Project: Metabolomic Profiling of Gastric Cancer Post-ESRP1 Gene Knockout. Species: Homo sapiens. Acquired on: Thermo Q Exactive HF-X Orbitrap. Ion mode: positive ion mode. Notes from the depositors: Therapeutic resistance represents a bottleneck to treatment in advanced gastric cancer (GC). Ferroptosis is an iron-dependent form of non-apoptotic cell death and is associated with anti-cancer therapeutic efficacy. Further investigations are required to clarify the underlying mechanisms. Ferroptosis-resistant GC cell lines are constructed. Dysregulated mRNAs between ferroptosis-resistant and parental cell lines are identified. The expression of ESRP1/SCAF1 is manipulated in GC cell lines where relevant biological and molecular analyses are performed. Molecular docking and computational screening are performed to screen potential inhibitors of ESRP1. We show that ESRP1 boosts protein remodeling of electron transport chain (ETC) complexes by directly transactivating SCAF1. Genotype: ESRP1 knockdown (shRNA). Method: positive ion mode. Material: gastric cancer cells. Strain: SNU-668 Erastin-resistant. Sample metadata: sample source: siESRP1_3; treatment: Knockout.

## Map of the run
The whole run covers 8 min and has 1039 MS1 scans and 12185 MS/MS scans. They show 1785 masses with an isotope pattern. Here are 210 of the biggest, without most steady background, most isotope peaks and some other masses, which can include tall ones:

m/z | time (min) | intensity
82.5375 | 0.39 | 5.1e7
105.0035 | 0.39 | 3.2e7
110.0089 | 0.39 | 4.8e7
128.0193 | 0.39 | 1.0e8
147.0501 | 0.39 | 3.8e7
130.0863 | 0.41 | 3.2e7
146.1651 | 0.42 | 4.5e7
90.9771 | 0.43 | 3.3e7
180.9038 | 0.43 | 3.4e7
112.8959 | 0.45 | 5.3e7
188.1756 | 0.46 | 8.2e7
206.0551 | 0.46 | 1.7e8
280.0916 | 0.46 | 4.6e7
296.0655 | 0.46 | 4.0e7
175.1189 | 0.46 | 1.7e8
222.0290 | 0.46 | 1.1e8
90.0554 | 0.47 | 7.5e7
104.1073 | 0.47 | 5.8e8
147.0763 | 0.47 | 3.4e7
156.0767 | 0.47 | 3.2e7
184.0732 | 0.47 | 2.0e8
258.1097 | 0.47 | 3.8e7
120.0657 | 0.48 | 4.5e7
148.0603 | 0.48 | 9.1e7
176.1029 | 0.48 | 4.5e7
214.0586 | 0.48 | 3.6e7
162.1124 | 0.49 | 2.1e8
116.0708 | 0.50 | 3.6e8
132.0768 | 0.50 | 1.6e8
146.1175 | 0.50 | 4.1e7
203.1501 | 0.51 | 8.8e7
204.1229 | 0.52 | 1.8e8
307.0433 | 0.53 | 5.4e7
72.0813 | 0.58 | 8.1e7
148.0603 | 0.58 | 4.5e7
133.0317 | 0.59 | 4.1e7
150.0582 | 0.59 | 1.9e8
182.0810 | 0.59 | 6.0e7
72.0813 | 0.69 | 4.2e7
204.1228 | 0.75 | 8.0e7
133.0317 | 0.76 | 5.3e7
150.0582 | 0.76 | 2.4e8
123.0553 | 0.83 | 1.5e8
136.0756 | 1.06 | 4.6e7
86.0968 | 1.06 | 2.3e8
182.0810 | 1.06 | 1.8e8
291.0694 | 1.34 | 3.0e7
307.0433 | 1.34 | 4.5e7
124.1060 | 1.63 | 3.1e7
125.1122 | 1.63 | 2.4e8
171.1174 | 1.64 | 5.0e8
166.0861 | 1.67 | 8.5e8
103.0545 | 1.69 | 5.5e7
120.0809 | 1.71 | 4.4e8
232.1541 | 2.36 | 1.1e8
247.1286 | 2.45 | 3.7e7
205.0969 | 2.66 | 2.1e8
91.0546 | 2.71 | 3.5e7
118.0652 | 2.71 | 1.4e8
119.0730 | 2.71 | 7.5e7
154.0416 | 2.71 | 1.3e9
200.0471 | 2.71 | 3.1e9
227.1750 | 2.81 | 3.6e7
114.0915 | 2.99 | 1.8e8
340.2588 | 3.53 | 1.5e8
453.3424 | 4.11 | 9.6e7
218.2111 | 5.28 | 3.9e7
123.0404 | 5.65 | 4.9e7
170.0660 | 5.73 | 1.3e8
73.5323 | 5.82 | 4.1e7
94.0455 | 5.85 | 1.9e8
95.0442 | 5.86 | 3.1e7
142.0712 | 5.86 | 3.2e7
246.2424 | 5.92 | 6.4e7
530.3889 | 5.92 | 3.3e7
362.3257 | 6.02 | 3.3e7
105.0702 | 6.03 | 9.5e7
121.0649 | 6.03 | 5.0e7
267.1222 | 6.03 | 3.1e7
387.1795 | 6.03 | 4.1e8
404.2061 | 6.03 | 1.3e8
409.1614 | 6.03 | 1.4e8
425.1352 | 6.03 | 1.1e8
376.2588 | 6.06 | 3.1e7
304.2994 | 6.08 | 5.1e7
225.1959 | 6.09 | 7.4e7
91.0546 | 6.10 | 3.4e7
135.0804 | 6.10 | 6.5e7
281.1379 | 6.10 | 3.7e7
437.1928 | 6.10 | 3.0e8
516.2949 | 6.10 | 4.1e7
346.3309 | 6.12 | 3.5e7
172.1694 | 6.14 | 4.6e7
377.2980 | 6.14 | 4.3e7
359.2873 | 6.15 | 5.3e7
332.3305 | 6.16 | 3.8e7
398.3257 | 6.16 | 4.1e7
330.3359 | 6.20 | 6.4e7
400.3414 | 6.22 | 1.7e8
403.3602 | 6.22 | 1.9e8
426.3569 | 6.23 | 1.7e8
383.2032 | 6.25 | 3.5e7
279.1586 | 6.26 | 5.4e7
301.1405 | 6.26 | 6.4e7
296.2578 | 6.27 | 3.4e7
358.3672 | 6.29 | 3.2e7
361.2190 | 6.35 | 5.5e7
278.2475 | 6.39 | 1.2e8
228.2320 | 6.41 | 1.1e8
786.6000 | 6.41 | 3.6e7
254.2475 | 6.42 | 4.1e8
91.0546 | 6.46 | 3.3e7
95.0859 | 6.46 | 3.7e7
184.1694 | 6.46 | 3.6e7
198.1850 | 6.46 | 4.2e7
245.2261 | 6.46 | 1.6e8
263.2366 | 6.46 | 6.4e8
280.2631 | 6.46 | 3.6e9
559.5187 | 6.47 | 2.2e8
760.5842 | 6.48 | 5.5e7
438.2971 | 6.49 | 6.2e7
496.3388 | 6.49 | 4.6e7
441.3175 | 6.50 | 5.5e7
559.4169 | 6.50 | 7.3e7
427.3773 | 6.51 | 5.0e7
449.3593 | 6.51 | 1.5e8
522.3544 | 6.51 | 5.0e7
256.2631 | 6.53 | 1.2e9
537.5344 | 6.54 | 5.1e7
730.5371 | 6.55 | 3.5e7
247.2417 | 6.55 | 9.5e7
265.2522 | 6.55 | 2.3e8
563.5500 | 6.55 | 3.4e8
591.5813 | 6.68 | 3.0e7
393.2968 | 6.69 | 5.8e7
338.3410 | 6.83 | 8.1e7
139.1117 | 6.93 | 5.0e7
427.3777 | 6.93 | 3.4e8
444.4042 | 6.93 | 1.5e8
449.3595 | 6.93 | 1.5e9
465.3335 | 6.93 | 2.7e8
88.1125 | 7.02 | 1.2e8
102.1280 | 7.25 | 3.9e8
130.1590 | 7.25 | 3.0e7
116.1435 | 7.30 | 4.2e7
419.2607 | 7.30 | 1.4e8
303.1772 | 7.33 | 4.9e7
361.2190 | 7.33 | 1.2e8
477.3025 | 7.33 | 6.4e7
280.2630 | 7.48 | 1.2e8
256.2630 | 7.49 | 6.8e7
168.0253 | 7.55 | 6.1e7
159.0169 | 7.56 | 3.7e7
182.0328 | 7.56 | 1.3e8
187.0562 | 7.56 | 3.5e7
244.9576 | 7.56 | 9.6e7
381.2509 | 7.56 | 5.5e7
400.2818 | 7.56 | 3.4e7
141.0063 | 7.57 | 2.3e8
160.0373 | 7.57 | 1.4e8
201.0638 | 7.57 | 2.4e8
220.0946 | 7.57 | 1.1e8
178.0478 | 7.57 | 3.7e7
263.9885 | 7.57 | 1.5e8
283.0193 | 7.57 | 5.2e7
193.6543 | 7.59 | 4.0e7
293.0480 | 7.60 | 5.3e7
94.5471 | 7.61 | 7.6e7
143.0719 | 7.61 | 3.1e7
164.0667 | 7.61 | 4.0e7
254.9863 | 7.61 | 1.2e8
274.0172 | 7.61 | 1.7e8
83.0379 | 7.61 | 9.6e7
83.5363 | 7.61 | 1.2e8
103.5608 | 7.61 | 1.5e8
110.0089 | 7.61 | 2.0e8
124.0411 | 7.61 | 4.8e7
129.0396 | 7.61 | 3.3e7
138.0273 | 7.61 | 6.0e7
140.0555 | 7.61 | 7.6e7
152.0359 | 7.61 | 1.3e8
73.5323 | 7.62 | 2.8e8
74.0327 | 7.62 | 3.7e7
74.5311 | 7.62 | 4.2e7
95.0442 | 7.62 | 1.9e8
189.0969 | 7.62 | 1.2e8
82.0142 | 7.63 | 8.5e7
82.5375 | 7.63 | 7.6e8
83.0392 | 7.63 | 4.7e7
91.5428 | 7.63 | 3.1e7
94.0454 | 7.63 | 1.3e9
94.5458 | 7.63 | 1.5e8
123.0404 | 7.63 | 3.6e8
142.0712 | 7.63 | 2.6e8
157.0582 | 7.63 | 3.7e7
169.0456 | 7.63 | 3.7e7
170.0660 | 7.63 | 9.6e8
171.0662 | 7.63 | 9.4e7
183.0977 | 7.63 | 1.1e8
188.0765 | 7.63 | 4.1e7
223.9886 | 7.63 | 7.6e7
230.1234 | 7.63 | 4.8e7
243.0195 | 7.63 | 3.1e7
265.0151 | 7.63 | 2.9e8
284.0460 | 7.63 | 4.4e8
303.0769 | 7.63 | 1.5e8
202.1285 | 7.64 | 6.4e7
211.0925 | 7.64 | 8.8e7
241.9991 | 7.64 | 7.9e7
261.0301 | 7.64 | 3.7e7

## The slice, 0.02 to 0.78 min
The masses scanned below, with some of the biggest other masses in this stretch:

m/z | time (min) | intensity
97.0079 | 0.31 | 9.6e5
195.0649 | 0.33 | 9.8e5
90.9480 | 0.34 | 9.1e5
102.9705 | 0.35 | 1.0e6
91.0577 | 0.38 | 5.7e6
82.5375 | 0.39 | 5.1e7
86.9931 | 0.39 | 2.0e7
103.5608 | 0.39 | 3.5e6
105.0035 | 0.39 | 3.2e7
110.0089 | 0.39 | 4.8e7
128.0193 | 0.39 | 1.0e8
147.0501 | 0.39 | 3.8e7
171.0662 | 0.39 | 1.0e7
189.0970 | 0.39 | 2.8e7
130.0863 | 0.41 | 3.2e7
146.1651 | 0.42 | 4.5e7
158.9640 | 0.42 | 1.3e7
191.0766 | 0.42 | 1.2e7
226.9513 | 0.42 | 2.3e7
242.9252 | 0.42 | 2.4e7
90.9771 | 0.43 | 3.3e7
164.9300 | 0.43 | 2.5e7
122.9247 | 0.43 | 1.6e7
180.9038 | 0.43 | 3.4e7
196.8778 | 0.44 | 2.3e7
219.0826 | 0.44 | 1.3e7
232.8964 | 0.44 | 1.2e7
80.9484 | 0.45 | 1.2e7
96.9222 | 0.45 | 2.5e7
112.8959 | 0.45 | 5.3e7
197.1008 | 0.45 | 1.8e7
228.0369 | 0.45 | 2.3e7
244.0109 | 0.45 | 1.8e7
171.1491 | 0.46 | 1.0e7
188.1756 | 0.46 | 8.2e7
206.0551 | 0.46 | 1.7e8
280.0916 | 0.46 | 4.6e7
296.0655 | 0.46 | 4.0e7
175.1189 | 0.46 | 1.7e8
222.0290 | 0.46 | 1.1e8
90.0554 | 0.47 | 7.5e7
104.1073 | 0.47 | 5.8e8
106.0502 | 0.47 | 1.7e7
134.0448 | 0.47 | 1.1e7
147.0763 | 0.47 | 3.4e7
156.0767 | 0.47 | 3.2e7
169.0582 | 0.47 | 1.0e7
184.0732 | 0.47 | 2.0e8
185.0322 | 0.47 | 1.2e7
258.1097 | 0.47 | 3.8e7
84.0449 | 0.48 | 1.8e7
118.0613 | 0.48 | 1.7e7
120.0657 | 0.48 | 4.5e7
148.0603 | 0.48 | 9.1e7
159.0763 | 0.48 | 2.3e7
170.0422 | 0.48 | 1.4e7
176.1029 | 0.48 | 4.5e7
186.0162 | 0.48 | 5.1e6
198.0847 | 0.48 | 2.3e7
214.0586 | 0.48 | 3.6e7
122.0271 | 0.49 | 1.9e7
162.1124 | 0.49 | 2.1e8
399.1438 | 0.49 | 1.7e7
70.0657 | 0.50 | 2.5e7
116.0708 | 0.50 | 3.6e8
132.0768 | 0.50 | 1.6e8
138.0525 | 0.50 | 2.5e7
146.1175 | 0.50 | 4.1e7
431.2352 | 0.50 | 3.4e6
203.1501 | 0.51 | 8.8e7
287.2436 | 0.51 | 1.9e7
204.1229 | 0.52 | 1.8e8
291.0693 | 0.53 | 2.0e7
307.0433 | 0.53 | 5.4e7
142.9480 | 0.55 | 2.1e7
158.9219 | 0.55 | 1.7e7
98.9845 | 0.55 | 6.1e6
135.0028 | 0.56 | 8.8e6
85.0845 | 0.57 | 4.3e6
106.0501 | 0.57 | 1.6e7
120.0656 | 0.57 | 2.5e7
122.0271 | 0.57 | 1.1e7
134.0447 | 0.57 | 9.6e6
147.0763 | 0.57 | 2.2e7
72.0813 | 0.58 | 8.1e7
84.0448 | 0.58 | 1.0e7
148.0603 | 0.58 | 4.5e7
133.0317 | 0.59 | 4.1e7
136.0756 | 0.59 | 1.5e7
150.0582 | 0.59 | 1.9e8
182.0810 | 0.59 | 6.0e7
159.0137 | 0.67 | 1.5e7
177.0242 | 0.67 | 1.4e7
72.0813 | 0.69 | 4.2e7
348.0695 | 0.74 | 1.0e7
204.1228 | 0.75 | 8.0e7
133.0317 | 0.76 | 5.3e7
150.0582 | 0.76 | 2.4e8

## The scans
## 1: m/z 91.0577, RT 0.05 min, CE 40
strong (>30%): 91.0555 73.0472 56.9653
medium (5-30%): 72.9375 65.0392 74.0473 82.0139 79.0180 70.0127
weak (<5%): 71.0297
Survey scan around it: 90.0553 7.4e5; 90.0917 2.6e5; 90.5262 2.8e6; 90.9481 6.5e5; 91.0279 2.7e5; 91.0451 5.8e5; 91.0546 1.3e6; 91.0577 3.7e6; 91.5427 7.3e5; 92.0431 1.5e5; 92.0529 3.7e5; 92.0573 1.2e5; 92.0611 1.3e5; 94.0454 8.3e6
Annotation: Likely siloxane background ion. The spectrum may be mixed.

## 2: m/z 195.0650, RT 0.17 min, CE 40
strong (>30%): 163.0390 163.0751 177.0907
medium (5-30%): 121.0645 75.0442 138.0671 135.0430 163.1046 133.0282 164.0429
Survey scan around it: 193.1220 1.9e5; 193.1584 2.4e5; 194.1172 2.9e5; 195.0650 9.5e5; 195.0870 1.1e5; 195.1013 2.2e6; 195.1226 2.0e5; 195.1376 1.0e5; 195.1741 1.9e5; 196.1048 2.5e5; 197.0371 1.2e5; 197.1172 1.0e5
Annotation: Tentatively Dimethyl phthalate, COC(=O)c1ccccc1C(=O)OC (C10H10O4, [M+H]+). The spectrum may be mixed.
Possible structures for C10H10O4 [M+H]+ (probability): 0.61 Dimethyl phthalate, COC(=O)c1ccccc1C(=O)OC | 0.04 3,3-dimethoxy-2-benzofuran-1-one, COC1(OC)OC(=O)c2ccccc21 | 0.03 COC(=O)C1=CC=CC(=C=O)C1OC | 0.32 not listed
Fragment ions: 75.0442 C3H7O2+ loss of C7H4O2 | 121.0645 C8H9O+ loss of C2H2O3 | 133.0282 C8H5O2+ loss of C2H6O2 | 138.0671 C8H10O2+• | 163.0390 C9H7O3+ loss of CH4O

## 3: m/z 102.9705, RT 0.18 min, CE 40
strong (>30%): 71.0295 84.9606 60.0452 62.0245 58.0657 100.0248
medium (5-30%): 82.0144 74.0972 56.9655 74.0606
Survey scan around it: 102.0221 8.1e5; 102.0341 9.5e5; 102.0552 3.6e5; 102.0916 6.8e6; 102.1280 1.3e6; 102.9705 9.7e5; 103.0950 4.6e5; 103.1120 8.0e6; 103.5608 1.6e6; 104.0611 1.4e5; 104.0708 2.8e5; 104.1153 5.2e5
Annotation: Neutral losses: H2O to 84.9606. The spectrum may be mixed.

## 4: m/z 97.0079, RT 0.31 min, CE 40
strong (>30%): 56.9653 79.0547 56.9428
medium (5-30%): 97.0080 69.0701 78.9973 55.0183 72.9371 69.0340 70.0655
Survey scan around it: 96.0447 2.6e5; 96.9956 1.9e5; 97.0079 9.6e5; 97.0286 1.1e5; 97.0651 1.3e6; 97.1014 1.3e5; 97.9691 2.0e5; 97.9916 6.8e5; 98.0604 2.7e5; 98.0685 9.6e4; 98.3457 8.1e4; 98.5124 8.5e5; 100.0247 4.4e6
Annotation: No annotation. The spectrum may be mixed.

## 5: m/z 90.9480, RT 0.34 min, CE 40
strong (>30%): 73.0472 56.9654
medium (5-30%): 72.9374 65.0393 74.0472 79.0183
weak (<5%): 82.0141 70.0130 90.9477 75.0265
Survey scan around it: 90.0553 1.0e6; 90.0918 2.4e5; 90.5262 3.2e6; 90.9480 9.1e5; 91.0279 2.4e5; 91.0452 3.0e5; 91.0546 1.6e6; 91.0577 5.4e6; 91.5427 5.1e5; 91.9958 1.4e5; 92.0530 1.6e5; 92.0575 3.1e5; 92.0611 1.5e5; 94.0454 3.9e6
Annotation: Likely siloxane background ion. The spectrum may be mixed.

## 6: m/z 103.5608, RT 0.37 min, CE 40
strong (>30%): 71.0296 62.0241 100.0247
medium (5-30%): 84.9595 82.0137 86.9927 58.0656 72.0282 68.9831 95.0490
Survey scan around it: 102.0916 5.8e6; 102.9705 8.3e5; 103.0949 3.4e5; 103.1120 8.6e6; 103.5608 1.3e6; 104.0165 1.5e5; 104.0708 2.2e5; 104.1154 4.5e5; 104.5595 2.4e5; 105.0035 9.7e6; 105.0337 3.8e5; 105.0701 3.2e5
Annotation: Unknown. The spectrum may be mixed.

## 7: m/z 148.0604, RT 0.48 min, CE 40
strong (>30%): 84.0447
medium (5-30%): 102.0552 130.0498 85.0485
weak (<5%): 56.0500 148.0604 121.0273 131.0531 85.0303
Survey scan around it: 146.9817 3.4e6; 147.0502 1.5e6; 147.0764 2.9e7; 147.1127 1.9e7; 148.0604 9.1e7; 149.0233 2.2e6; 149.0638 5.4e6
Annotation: glutamic acid, C5H9NO4, [M+H]+, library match (level 2). SMILES NC(CCC(=O)O)C(=O)O.
Fragment ions: 56.0500 C3H6N+ loss of C2H4O4 | 84.0447 C4H6NO+ loss of CH2O2 + H2O | 102.0552 C4H8NO2+ loss of CH2O2 | 130.0498 C5H8NO3+ loss of H2O | 148.0604 C5H10NO4+ (precursor)

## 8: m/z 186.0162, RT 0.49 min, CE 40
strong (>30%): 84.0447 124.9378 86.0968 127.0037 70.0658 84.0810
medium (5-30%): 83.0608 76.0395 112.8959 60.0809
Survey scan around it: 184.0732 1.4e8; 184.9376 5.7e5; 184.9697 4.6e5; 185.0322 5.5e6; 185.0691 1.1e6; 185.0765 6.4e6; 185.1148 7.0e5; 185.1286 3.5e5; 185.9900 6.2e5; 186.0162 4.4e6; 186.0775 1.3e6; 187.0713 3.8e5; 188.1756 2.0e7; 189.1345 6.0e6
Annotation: Appears at about the same time as scan 7, and together they fit one molecule, C5H9NO4, as [M+H]+ there and [M+K]+ here. That would make the ion C5H9KNO4+.

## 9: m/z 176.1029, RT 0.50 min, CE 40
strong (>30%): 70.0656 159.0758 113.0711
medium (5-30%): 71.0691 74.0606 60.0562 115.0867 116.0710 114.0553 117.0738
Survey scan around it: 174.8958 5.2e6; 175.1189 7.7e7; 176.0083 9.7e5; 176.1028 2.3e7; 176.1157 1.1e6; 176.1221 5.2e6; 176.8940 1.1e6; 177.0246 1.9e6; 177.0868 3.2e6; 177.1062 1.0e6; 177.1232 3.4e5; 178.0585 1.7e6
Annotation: [M+H]+, C6H13N3O3, NC(=O)NCCCC(N)C(=O)O, Citrulline [level 2].
Fragment ions: 70.0656 C4H8N+ loss of C2H6N2O3 | 113.0711 C5H9N2O+ loss of CH5NO2 | 114.0553 C5H8NO2+ loss of CH6N2O | 115.0867 C5H11N2O+ loss of CH3NO2 | 116.0710 C5H10NO2+ loss of CH4N2O | 159.0758 C6H11N2O3+ loss of NH3

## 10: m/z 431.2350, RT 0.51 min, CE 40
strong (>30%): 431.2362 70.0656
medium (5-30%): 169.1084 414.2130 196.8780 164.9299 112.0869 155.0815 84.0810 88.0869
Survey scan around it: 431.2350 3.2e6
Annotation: Small ions: 169.1084 C7H13N4O+, 155.0815 C7H11N2O2+, 112.0869 C5H10N3+, 88.0869 C3H10N3+, 84.0810 C5H10N+, 70.0656 C4H8N+.

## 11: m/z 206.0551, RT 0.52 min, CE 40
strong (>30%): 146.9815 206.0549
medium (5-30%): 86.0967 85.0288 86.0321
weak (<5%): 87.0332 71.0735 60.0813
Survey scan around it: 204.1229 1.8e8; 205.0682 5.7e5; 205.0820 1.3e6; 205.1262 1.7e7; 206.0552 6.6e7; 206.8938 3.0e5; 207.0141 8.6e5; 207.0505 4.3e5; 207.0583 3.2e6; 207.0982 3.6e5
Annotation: [M+Na]+ of C5H14NO4P, probably Phosphocholine, C[N+](C)(C)CCOP(=O)([O-])O.
Possible structures for C5H14NO4P [M+Na]+ (probability): 0.90 Phosphocholine, C[N+](C)(C)CCOP(=O)([O-])O | 0.10 not listed
Fragment ions: 86.0967 C5H12N+ loss of H2NaO4P | 146.9815 C2H5NaO4P+ loss of C3H9N | 206.0549 C5H14NNaO4P+ (precursor)

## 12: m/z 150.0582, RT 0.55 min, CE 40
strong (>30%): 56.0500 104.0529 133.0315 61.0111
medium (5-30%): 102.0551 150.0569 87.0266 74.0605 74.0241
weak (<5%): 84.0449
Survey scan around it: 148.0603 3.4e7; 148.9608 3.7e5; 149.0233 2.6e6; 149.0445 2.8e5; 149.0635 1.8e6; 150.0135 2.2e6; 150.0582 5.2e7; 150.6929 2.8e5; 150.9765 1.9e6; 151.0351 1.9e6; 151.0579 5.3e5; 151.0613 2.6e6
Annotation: C5H11NO2S, seen as [M+H]+. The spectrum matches Methionine, CSCCC(N)C(=O)O (MSI level 2).
Fragment ions: 56.0500 C3H6N+ loss of C2H6O2S | 61.0111 C2H5S+ loss of C3H7NO2 | 74.0241 C2H4NO2+ loss of C3H8S | 74.0605 C3H8NO+ loss of C2H4OS | 84.0449 C4H6NO+ | 87.0266 C4H7S+ loss of CH5NO2 | 102.0551 C4H8NO2+ loss of CH4S | 104.0529 C4H10NS+ loss of CH2O2 | 133.0315 C5H9O2S+ loss of NH3 | 150.0569 C5H12NO2S+ (precursor)

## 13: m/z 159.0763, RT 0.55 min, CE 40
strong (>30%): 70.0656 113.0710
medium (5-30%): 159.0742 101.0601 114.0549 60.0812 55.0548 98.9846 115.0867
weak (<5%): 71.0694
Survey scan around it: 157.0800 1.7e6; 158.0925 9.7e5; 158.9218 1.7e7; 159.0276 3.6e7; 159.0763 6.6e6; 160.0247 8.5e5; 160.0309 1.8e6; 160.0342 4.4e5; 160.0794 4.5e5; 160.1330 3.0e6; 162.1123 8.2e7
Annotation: Comes out with scan 9, and together they fit one molecule, C6H13N3O3, as [M+H]+ there and [M+H-NH3]+ here. That would make the ion C6H11N2O3+.
Fragment ions: 55.0548 C4H7+ loss of C2H4N2O3 | 60.0812 C3H10N+ loss of C3HNO3 | 70.0656 C4H8N+ loss of C2H3NO3 | 101.0601 C5H9O2+ loss of CH2N2O | 113.0710 C5H9N2O+ loss of CH2O2 | 114.0549 C5H8NO2+ loss of CH3NO | 115.0867 C5H11N2O+ loss of CO2

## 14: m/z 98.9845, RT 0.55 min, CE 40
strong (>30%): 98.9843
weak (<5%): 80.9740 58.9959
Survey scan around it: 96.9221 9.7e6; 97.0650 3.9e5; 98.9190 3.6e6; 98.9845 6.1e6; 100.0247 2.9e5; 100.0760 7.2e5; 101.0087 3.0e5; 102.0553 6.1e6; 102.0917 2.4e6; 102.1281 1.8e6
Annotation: Composition H4O4P+; not identified further. Possibly formed in the source.
Fragment ions: 80.9740 H2O3P+ loss of H2O | 98.9843 H4O4P+ (precursor)

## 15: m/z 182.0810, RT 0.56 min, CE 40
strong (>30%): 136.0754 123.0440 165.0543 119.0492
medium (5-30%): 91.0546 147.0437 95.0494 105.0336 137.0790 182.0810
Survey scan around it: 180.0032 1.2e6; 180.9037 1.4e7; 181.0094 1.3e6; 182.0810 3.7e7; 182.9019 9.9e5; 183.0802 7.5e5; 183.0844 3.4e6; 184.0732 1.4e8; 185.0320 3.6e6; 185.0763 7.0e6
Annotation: [M+H]+ of Tyrosine (C9H11NO3); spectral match. NC(Cc1ccc(O)cc1)C(=O)O Regioisomers cannot be ruled out by MS2.
Fragment ions: 91.0546 C7H7+ loss of C2H5NO3 | 95.0494 C6H7O+ loss of C3H5NO2 | 119.0492 C8H7O+ loss of CH5NO2 | 123.0440 C7H7O2+ loss of C2H5NO | 136.0754 C8H10NO+ loss of CH2O2 | 147.0437 C9H7O2+ loss of H2O + NH3 | 165.0543 C9H9O3+ loss of NH3 | 182.0810 C9H12NO3+ (precursor)

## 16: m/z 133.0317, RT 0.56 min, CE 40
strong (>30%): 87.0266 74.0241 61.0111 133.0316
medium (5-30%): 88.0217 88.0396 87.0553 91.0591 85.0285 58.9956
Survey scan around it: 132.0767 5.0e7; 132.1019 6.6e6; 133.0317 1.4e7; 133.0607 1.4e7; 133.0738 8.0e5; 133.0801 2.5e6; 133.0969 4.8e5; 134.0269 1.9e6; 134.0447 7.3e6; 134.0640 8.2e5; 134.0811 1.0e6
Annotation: Elutes with scan 12, and together they fit one molecule, C5H11NO2S, as [M+H]+ there and [M+H-NH3]+ here. So this ion is probably C5H9O2S+.
Fragment ions: 58.9956 C2H3S+ loss of C3H6O2 | 61.0111 C2H5S+ loss of C3H4O2 | 85.0285 C4H5O2+ loss of CH4S | 87.0266 C4H7S+ loss of CH2O2 | 133.0316 C5H9O2S+ (precursor)

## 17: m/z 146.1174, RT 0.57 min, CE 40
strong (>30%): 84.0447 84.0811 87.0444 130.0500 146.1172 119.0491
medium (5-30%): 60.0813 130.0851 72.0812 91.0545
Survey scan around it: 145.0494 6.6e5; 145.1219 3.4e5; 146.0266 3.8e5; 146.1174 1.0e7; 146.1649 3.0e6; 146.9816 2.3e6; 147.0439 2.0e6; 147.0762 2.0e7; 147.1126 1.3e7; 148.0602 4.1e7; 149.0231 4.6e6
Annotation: Composition C7H16NO2+; not identified further.
Fragment ions: 60.0813 C3H10N+ loss of C4H6O2 | 72.0812 C4H10N+ loss of C3H6O2 | 84.0447 C4H6NO+ | 84.0811 C5H10N+ loss of C2H6O2 | 87.0444 C4H7O2+ loss of C3H9N | 146.1172 C7H16NO2+ (precursor)

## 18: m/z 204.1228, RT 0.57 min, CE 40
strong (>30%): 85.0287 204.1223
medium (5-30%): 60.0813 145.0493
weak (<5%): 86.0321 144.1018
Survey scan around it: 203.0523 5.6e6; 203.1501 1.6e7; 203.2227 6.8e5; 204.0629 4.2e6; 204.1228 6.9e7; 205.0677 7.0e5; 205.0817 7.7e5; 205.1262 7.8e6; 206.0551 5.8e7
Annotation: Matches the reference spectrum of Acetylcarnitine. Formula C9H18NO4, ion [M]+, structure CC(=O)OC(CC(=O)O)C[N+](C)(C)C. Shorthand CAR 2:0.
Fragment ions: 60.0813 C3H10N+ protonated trimethylamine | 85.0287 C4H5O2+ acylcarnitine marker | 144.1018 C7H14NO2+ loss of C2H4O2 | 145.0493 C6H9O4+ loss of C3H9N | 204.1223 C9H18NO4+ (precursor)

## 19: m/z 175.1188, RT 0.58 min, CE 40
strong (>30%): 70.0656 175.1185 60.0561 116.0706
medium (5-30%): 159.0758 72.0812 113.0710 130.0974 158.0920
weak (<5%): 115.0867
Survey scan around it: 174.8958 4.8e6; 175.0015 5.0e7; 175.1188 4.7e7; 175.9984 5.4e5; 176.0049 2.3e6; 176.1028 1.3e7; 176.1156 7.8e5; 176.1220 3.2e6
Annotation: Neutral formula C6H14N4O2 ([M+H]+); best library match Arginine, SMILES N=C(N)NCCCC(N)C(=O)O.
Fragment ions: 70.0656 C4H8N+ loss of C2H7N3O2 | 72.0812 C4H10N+ loss of C2H5N3O2 | 116.0706 C5H10NO2+ loss of CH5N3 | 130.0974 C5H12N3O+ loss of CH3NO | 158.0920 C6H12N3O2+ loss of NH3 | 175.1185 C6H15N4O2+ (precursor)

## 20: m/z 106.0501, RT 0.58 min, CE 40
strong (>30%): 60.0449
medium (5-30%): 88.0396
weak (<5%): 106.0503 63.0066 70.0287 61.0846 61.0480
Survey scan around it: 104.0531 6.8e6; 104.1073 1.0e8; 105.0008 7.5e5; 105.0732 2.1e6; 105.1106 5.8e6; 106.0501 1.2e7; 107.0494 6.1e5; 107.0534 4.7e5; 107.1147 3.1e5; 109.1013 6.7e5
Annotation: SERINE, NC(CO)C(=O)O; C3H7NO3, [M+H]+. No standard was run. Class: Carboxylic acids and derivatives.
Possible structures for C3H7NO3 [M+H]+ (probability): 0.92 SERINE, NC(CO)C(=O)O | 0.08 not listed
Fragment ions: 60.0449 C2H6NO+ loss of CH2O2 | 88.0396 C3H6NO2+ loss of H2O | 106.0503 C3H8NO3+ (precursor)

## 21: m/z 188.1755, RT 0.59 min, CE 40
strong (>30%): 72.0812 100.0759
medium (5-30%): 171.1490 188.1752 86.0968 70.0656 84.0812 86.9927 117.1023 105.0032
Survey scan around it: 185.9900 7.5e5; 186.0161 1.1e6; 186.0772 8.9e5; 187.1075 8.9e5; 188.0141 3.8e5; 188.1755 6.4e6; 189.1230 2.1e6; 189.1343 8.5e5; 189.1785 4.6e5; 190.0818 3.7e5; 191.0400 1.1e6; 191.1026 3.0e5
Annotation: C9H21N3O, seen as [M+H]+. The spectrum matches N1-Acetylspermidine, CC(=O)NCCCNCCCCN (MSI level 2).
Fragment ions: 70.0656 C4H8N+ loss of C5H14N2O | 72.0812 C4H10N+ loss of C5H12N2O | 84.0812 C5H10N+ loss of C4H12N2O | 86.0968 C5H12N+ loss of C4H10N2O | 100.0759 C5H10NO+ loss of C4H12N2 | 117.1023 C5H13N2O+ loss of C4H9N | 171.1490 C9H19N2O+ loss of NH3 | 188.1752 C9H22N3O+ (precursor)

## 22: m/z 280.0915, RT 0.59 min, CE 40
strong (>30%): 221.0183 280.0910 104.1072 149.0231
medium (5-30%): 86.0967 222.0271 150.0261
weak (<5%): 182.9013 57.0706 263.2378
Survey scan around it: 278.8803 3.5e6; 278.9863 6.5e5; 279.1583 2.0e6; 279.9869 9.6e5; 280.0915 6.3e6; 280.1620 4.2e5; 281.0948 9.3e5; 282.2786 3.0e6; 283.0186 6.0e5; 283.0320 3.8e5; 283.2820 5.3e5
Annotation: Formula C8H20NO6P, ion [M+Na]+. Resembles Glycero-3-phosphocholine (C[N+](C)(C)CCOP(=O)([O-])OCC(O)CO) but not peak for peak; possibly an isomer.
Fragment ions: 86.0967 C5H12N+ loss of C3H8NaO6P | 104.1072 C5H14NO+ loss of C3H6NaO5P | 221.0183 C5H11NaO6P+ loss of C3H9N | 280.0910 C8H20NNaO6P+ (precursor)

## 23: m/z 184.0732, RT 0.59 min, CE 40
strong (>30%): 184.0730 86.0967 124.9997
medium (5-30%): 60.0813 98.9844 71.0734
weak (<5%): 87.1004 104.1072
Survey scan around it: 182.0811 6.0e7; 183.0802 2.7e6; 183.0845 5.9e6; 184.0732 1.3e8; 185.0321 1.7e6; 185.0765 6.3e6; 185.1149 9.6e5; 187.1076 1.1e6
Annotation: Comes out with scan 11, and the two masses fit one molecule, C5H14NO4P, as [M+Na]+ there and [M+H]+ here. So this ion is probably C5H15NO4P+.
Possible structures for C5H14NO4P [M]+ (probability): 0.48 Phosphocholine, C[N+](C)(C)CCOP(=O)([O-])O | 0.52 not listed
Fragment ions: 60.0813 C3H10N+ loss of C2H5O4P | 86.0967 C5H12N+ loss of H3PO4 | 98.9844 H4O4P+ loss of C5H11N | 124.9997 C2H6O4P+ loss of C3H9N | 184.0730 C5H15NO4P+ (precursor)

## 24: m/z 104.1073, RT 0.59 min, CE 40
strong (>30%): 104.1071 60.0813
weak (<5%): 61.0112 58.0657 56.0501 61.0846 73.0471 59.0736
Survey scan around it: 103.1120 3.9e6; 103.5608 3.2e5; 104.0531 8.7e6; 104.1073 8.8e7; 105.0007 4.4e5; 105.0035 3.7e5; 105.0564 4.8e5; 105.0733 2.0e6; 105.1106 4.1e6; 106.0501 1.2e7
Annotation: Composition C5H14NO+; not identified further. Possibly formed in the source.
Fragment ions: 56.0501 C3H6N+ | 58.0657 C3H8N+ loss of C2H6O | 60.0813 C3H10N+ loss of C2H4O | 104.1071 C5H14NO+ (precursor)

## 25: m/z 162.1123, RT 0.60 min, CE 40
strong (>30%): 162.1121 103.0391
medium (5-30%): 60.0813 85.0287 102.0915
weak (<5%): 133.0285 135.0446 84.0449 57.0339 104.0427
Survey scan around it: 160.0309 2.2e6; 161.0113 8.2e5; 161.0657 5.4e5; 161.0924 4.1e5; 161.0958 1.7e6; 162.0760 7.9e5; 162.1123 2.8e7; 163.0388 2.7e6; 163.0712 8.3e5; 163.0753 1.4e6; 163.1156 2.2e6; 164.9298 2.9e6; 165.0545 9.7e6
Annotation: Composition C7H16NO3+; not identified further.
Fragment ions: 57.0339 C3H5O+ loss of C4H11NO2 | 60.0813 C3H10N+ loss of C4H6O3 | 84.0449 C4H6NO+ | 85.0287 C4H5O2+ | 102.0915 C5H12NO+ loss of C2H4O2 | 103.0391 C4H7O3+ loss of C3H9N | 162.1121 C7H16NO3+ (precursor)

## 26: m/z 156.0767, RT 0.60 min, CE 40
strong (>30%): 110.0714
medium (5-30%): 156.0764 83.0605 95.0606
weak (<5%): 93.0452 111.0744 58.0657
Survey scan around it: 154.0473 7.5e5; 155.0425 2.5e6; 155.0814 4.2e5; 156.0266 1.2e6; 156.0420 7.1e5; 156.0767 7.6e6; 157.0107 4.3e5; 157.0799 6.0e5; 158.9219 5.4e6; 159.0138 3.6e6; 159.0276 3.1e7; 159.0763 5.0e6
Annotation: [M+H]+, C6H9N3O2, n1c[nH]c(CC(N)C(=O)O)c1, histidine [level 2].
Fragment ions: 83.0605 C4H7N2+ loss of C2H3NO2 | 93.0452 C5H5N2+ loss of CH5NO2 | 95.0606 C5H7N2+ loss of CH3NO2 | 110.0714 C5H8N3+ histidine immonium | 156.0764 C6H10N3O2+ (precursor)

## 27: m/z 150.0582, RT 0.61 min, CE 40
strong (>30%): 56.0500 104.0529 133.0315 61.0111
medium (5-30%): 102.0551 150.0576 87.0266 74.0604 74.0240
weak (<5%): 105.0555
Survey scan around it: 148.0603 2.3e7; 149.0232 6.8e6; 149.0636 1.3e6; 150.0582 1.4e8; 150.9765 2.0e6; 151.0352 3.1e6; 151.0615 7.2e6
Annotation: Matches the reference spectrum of Methionine. Formula C5H11NO2S, ion [M+H]+, structure CSCCC(N)C(=O)O.
Fragment ions: 56.0500 C3H6N+ loss of C2H6O2S | 61.0111 C2H5S+ loss of C3H7NO2 | 74.0240 C2H4NO2+ loss of C3H8S | 74.0604 C3H8NO+ loss of C2H4OS | 87.0266 C4H7S+ loss of CH5NO2 | 102.0551 C4H8NO2+ loss of CH4S | 104.0529 C4H10NS+ loss of CH2O2 | 133.0315 C5H9O2S+ loss of NH3 | 150.0576 C5H12NO2S+ (precursor)

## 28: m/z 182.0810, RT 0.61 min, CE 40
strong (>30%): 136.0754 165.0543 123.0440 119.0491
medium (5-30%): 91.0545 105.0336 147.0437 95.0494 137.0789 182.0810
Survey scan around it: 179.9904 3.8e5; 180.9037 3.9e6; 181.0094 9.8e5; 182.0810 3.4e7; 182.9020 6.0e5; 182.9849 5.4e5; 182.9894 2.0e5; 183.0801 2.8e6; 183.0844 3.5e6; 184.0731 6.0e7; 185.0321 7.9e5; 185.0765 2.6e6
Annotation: Composition C9H12NO3+; not identified further.
Fragment ions: 91.0545 C7H7+ loss of C2H5NO3 | 95.0494 C6H7O+ loss of C3H5NO2 | 105.0336 C7H5O+ loss of C2H7NO2 | 119.0491 C8H7O+ loss of CH5NO2 | 123.0440 C7H7O2+ loss of C2H5NO | 136.0754 C8H10NO+ loss of CH2O2 | 147.0437 C9H7O2+ loss of H2O + NH3 | 165.0543 C9H9O3+ loss of NH3 | 182.0810 C9H12NO3+ (precursor)

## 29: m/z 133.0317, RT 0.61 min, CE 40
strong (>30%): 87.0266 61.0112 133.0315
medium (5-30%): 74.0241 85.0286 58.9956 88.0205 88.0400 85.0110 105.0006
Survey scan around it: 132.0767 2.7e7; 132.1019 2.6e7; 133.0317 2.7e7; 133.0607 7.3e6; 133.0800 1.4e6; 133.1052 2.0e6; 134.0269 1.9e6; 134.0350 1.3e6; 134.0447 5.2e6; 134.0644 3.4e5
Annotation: Comes out with scan 12, and the two masses fit one molecule, C5H11NO2S, as [M+H]+ there and [M+H-NH3]+ here. So this ion is probably C5H9O2S+.
Fragment ions: 58.9956 C2H3S+ loss of C3H6O2 | 61.0112 C2H5S+ loss of C3H4O2 | 85.0110 C4H5S+ loss of CH4O2 | 85.0286 C4H5O2+ loss of CH4S | 87.0266 C4H7S+ loss of CH2O2 | 105.0006 C3H5O2S+ loss of C2H4 | 133.0315 C5H9O2S+ (precursor)

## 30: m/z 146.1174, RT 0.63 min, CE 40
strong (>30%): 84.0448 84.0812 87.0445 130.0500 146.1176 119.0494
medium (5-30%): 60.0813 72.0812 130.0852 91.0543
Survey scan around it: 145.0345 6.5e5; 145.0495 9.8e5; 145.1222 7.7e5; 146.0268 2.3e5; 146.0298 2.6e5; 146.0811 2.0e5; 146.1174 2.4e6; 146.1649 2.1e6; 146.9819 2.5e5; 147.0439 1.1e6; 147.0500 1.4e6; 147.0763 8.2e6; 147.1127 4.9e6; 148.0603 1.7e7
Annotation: Composition C7H16NO2+; not identified further.
Fragment ions: 60.0813 C3H10N+ loss of C4H6O2 | 72.0812 C4H10N+ loss of C3H6O2 | 84.0448 C4H6NO+ | 84.0812 C5H10N+ loss of C2H6O2 | 87.0445 C4H7O2+ loss of C3H9N | 146.1176 C7H16NO2+ (precursor)

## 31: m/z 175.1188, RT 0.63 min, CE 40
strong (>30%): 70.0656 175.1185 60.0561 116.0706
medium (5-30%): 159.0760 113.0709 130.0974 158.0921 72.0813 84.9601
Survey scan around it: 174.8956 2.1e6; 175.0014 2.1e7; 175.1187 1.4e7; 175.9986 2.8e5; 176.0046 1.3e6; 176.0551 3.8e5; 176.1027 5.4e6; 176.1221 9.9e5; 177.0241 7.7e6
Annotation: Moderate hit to Arginine, N=C(N)NCCCC(N)C(=O)O; C6H14N4O2 as [M+H]+. The formula is firmer than the structure.
Fragment ions: 70.0656 C4H8N+ loss of C2H7N3O2 | 72.0813 C4H10N+ loss of C2H5N3O2 | 116.0706 C5H10NO2+ loss of CH5N3 | 130.0974 C5H12N3O+ loss of CH3NO | 158.0921 C6H12N3O2+ loss of NH3 | 175.1185 C6H15N4O2+ (precursor)

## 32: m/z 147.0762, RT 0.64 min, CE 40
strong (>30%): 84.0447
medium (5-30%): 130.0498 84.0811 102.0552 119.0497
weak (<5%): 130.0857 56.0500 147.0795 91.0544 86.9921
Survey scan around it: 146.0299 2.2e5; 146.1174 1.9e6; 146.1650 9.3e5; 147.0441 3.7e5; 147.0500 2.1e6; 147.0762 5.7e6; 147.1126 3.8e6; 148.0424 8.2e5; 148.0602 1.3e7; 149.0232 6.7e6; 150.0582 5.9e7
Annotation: [M+H]+, C5H10N2O3, N=C(O)CCC(N)C(=O)O, Glutamine [level 2] A positional isomer or stereoisomer could give the same spectrum.
Fragment ions: 56.0500 C3H6N+ loss of C2H5NO3 | 84.0447 C4H6NO+ loss of CH5NO2 | 102.0552 C4H8NO2+ loss of CH3NO | 130.0498 C5H8NO3+ loss of NH3

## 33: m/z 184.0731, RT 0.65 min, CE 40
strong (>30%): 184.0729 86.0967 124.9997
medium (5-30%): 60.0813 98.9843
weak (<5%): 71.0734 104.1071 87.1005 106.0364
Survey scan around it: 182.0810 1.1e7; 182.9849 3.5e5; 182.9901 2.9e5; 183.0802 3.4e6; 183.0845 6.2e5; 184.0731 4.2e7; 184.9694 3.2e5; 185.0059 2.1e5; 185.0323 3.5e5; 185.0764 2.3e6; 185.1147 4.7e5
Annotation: Appears at about the same time as scan 11, and together they fit one molecule, C5H14NO4P, as [M+Na]+ there and [M+H]+ here. That would make the ion C5H15NO4P+.
Possible structures for C5H14NO4P [M]+ (probability): 0.48 Phosphocholine, C[N+](C)(C)CCOP(=O)([O-])O | 0.52 not listed
Fragment ions: 60.0813 C3H10N+ loss of C2H5O4P | 86.0967 C5H12N+ loss of H3PO4 | 98.9843 H4O4P+ loss of C5H11N | 104.1071 C5H14NO+ loss of HPO3 | 124.9997 C2H6O4P+ loss of C3H9N | 184.0729 C5H15NO4P+ (precursor)

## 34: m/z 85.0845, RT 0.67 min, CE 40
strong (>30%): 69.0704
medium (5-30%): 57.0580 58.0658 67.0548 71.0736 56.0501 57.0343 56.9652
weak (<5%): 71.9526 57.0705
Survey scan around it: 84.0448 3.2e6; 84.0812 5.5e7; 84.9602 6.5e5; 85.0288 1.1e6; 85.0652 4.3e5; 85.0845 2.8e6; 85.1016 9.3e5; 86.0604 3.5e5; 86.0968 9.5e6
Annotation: Unknown. The spectrum may be mixed.

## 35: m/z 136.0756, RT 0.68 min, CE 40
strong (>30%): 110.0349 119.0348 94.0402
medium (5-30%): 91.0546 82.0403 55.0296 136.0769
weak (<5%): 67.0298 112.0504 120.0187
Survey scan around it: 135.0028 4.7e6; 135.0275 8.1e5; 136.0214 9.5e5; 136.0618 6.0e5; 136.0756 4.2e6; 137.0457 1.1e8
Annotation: Comes out with scan 15, which has this ion among its fragments, so it may be a piece formed before the scan. Going by this scan only: Composition C8H10NO+; not identified further. This scan alone may not settle the call. Some main peaks are unassigned, so the spectrum may be mixed.

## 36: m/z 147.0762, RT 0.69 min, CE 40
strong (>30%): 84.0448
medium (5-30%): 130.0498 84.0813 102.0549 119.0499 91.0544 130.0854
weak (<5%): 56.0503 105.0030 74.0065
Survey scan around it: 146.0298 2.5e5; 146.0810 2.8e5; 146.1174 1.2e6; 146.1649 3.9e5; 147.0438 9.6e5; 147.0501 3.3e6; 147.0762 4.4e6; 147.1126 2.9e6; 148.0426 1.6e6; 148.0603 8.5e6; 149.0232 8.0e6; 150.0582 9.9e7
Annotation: [M+H]+ of C5H10N2O3; a weak lead is Glutamine, NC(=O)CCC(N)C(=O)O or something close to it. The spectrum may be mixed.
Possible structures for C5H10N2O3 [M+H]+ (probability): 0.45 Glutamine, NC(=O)CCC(N)C(=O)O | 0.55 not listed
Fragment ions: 56.0503 C3H6N+ loss of C2H5NO3 | 84.0448 C4H6NO+ loss of CH5NO2 | 102.0549 C4H8NO2+ loss of CH3NO | 130.0498 C5H8NO3+ loss of NH3

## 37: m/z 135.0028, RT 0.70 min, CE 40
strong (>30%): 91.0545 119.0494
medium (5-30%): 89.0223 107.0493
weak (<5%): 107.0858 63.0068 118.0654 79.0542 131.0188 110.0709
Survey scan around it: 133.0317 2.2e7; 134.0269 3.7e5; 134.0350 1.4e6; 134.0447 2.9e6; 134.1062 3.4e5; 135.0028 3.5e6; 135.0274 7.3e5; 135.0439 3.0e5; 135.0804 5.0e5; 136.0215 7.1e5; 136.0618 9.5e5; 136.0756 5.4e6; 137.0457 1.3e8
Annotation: Unassigned.

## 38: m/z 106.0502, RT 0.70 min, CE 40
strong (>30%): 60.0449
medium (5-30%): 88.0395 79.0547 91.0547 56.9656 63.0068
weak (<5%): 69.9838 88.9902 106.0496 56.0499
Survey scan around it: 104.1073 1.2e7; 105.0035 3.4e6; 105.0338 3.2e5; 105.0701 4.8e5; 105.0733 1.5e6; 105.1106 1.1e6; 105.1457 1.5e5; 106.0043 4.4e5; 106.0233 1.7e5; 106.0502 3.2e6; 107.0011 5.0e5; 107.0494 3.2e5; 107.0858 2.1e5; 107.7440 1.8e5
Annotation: [M+H]+ of C3H7NO3, probably SERINE, NC(CO)C(=O)O.
Possible structures for C3H7NO3 [M+H]+ (probability): 0.86 SERINE, NC(CO)C(=O)O | 0.14 not listed
Fragment ions: 60.0449 C2H6NO+ loss of CH2O2 | 63.0068 CH3O3+ loss of C2H5N | 88.0395 C3H6NO2+ loss of H2O | 106.0496 C3H8NO3+ (precursor)

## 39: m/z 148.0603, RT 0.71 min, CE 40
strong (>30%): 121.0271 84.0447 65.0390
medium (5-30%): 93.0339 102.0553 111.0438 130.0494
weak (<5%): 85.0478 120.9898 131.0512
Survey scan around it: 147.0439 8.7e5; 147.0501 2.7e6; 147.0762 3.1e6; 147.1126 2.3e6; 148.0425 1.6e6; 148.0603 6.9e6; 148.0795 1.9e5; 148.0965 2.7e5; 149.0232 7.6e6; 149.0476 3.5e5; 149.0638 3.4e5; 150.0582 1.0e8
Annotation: Composition C5H10NO4+; not identified further.

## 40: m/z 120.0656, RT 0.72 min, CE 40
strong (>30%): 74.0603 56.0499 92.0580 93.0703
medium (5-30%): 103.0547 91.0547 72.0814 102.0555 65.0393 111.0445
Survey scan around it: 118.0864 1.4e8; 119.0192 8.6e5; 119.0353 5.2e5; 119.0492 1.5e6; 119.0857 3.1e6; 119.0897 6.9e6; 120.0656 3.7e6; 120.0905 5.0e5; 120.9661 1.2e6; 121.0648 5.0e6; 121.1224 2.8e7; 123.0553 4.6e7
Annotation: [M+H]+ of C4H9NO3, probably threonine, CC(O)C(N)C(=O)O.
Possible structures for C4H9NO3 [M+H]+ (probability): 0.77 threonine, CC(O)C(N)C(=O)O | 0.05 Homoserine, NC(CCO)C(=O)O | 0.18 not listed
Fragment ions: 56.0499 C3H6N+ loss of CH2O2 + H2O | 74.0603 C3H8NO+ loss of CH2O2 | 102.0555 C4H8NO2+ loss of H2O

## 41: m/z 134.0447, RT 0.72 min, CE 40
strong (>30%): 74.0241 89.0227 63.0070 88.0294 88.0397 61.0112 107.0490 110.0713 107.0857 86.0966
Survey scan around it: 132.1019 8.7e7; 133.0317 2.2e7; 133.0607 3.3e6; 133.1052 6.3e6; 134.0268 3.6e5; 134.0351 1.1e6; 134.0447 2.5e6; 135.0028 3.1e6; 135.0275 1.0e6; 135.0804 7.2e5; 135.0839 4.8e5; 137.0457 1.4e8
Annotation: [M+H]+ of C4H7NO4, probably Aspartic acid, NC(CC(=O)O)C(=O)O.

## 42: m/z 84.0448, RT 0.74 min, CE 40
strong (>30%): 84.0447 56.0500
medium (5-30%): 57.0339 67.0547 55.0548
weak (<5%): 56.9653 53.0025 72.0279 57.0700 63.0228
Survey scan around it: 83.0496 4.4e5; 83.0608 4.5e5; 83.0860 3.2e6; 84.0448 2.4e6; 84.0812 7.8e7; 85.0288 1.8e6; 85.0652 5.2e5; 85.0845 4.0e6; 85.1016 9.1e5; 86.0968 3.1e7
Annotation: Appears at about the same time as scan 40, and the two masses fit one molecule, C4H9NO3, as [M+H]+ there and [M+H-2H2O]+ here. Without that clue: Neutral losses: CO to 56.0500. Small ions: 57.0339 C3H5O+, 56.0500 C3H6N+. The spectrum may be mixed.

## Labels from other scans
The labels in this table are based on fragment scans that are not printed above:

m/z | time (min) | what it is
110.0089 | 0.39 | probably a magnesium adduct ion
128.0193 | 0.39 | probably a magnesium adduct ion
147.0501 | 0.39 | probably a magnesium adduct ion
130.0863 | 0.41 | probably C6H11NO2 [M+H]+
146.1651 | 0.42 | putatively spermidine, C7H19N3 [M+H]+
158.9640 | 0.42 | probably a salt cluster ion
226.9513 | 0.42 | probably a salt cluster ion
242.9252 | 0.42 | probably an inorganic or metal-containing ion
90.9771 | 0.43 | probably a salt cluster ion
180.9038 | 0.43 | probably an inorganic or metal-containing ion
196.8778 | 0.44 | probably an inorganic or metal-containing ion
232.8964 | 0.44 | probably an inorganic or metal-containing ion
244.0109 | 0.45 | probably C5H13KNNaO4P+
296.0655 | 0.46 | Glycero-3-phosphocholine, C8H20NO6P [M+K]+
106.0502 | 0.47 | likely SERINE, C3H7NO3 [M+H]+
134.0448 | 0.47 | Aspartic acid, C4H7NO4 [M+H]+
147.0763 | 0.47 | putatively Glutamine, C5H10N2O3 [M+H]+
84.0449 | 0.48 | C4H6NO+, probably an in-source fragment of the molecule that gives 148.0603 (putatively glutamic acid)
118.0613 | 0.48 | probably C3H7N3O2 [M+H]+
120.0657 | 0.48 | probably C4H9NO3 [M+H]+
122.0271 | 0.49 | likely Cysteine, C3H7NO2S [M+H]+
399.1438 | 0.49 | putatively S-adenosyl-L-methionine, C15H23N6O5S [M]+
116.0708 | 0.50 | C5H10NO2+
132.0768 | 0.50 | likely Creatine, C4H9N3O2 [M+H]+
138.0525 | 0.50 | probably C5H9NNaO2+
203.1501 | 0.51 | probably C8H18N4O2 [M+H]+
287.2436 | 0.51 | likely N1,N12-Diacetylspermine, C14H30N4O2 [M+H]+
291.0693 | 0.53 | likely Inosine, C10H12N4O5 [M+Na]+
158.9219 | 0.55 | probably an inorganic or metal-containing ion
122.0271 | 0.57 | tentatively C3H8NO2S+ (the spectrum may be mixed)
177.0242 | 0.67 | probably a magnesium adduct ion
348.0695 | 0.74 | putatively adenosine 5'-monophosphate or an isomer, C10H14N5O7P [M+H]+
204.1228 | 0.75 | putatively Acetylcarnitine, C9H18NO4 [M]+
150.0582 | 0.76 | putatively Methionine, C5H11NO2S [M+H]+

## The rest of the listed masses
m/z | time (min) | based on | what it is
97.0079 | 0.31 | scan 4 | unknown
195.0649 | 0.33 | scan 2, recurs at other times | tentatively Dimethyl phthalate, C10H10O4 [M+H]+ (the spectrum may be mixed), usually a lab contaminant (perhaps background, or a peak's tail)
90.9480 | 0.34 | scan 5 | probably a siloxane background ion
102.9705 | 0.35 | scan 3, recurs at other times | unknown (perhaps background, or a peak's tail)
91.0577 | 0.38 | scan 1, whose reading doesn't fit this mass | unknown
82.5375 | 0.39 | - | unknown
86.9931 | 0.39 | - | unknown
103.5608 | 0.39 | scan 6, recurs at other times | unknown (perhaps background, or a peak's tail)
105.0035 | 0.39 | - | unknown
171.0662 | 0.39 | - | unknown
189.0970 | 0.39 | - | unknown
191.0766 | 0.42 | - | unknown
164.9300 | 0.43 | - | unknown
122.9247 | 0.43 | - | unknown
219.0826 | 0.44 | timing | probably [M+2Na-H]+ of the molecule that gives 175.1189 (putatively Arginine)
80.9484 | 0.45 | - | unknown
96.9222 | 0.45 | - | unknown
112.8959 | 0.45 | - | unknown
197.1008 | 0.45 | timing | probably [M+Na]+ of the molecule that gives 175.1189 (putatively Arginine)
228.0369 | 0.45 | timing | probably [M+2Na-H]+ of the molecule that gives 206.0551 (likely Phosphocholine)
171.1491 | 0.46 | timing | probably [M+H-NH3]+ of the molecule that gives 188.1756 (putatively N1-Acetylspermidine)
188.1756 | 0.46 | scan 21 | putatively N1-Acetylspermidine, C9H21N3O [M+H]+
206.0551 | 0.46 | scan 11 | likely Phosphocholine, C5H14NO4P [M+Na]+
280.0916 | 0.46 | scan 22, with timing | probably [M+Na]+ of the molecule that gives 296.0655 (Glycero-3-phosphocholine)
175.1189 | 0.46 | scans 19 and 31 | putatively Arginine, C6H14N4O2 [M+H]+
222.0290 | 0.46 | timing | probably [M+K]+ of the molecule that gives 206.0551 (likely Phosphocholine)
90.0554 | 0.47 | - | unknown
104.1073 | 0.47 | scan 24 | C5H14NO+
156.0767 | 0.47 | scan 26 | putatively histidine, C6H9N3O2 [M+H]+
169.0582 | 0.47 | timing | probably [M+Na]+ of the molecule that gives 147.0763 (putatively Glutamine)
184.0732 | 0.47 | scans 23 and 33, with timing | probably [M+H]+ of the molecule that gives 206.0551 (likely Phosphocholine)
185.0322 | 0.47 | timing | probably [M+K]+ of the molecule that gives 147.0763 (putatively Glutamine)
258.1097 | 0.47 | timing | probably [M+H]+ of the molecule that gives 296.0655 (Glycero-3-phosphocholine)
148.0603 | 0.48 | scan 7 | putatively glutamic acid, C5H9NO4 [M+H]+
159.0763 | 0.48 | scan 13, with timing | probably [M+H-NH3]+ of the molecule that gives 176.1029 (putatively Citrulline)
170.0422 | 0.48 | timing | probably [M+Na]+ of the molecule that gives 148.0603 (putatively glutamic acid)
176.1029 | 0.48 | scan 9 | putatively Citrulline, C6H13N3O3 [M+H]+
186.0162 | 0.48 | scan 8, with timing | probably [M+K]+ of the molecule that gives 148.0603 (putatively glutamic acid)
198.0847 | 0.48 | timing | probably [M+Na]+ of the molecule that gives 176.1029 (putatively Citrulline)
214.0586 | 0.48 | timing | probably [M+K]+ of the molecule that gives 176.1029 (putatively Citrulline)
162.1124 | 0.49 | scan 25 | C7H16NO3+
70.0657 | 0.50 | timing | probably an in-source fragment of the molecule that gives 176.1029 (putatively Citrulline)
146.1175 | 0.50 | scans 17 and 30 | C7H16NO2+
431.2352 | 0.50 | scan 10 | unknown
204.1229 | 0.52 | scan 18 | putatively Acetylcarnitine, C9H18NO4 [M]+
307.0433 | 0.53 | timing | probably [M+K]+ of the molecule that gives 291.0693 (likely Inosine)
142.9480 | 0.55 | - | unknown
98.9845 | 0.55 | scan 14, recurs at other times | probably H4O4P+ (perhaps background, or a peak's tail)
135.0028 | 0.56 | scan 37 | unknown
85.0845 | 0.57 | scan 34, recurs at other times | unknown (perhaps background, or a peak's tail)
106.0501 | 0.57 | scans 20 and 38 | SERINE, C3H7NO3 [M+H]+
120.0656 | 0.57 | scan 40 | likely threonine, C4H9NO3 [M+H]+
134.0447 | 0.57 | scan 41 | likely Aspartic acid, C4H7NO4 [M+H]+
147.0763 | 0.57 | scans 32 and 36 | putatively Glutamine, C5H10N2O3 [M+H]+
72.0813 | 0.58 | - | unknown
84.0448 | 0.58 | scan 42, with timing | probably [M+H-2H2O]+ of the molecule that gives 120.0656 (likely threonine)
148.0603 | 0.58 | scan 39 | probably C5H10NO4+
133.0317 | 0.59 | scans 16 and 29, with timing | probably [M+H-NH3]+ of the molecule that gives 150.0582 (putatively Methionine)
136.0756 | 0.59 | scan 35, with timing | C8H10NO+, probably an in-source fragment of the molecule that gives 182.0810 (putatively Tyrosine)
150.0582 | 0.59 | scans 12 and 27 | putatively Methionine, C5H11NO2S [M+H]+
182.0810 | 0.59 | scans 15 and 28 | putatively Tyrosine, C9H11NO3 [M+H]+
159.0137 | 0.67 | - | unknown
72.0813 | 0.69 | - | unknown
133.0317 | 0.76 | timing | probably [M+H-NH3]+ of the molecule that gives 150.0582 (putatively Methionine)

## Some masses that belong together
- At 0.46 min, 4 masses probably come from one molecule, likely Phosphocholine (C5H14NO4P): 206.0551 [M+Na]+, 184.0732 [M+H]+, 222.0290 [M+K]+ and 228.0369 [M+2Na-H]+.
- At 0.46 min, 2 masses probably come from one molecule, putatively N1-Acetylspermidine (C9H21N3O): 188.1756 [M+H]+ and 171.1491 [M+H-NH3]+.
- At 0.46 min, 3 masses probably come from one molecule, Glycero-3-phosphocholine (C8H20NO6P): 296.0655 [M+K]+, 258.1097 [M+H]+ and 280.0916 [M+Na]+.
- At 0.46 min, 3 masses probably come from one molecule, putatively Arginine (C6H14N4O2): 175.1189 [M+H]+, 197.1008 [M+Na]+ and 219.0826 [M+2Na-H]+.
- At 0.47 min, 3 masses probably come from one molecule, putatively Glutamine (C5H10N2O3): 147.0763 [M+H]+, 169.0582 [M+Na]+ and 185.0322 [M+K]+.
- At 0.48 min, 4 masses probably come from one molecule, putatively glutamic acid (C5H9NO4): 148.0603 [M+H]+, 170.0422 [M+Na]+, 186.0162 [M+K]+ and 84.0449 fragment.
- At 0.48 min, 5 masses probably come from one molecule, putatively Citrulline (C6H13N3O3): 176.1029 [M+H]+, 198.0847 [M+Na]+, 214.0586 [M+K]+, 159.0763 [M+H-NH3]+ and 70.0657 fragment.
- At 0.53 min, 2 masses probably come from one molecule, likely Inosine (C10H12N4O5): 291.0693 [M+Na]+ and 307.0433 [M+K]+.
- At 0.57 min, 2 masses probably come from one molecule, likely threonine (C4H9NO3): 120.0656 [M+H]+ and 84.0448 [M+H-2H2O]+.
- At 0.59 min, 2 masses probably come from one molecule, putatively Methionine (C5H11NO2S): 150.0582 [M+H]+ and 133.0317 [M+H-NH3]+.
- At 0.59 min, 2 masses probably come from one molecule, putatively Tyrosine (C9H11NO3): 182.0810 [M+H]+ and 136.0756 fragment.
- At 0.76 min, 2 masses probably come from one molecule, putatively Methionine (C5H11NO2S): 150.0582 [M+H]+ and 133.0317 [M+H-NH3]+.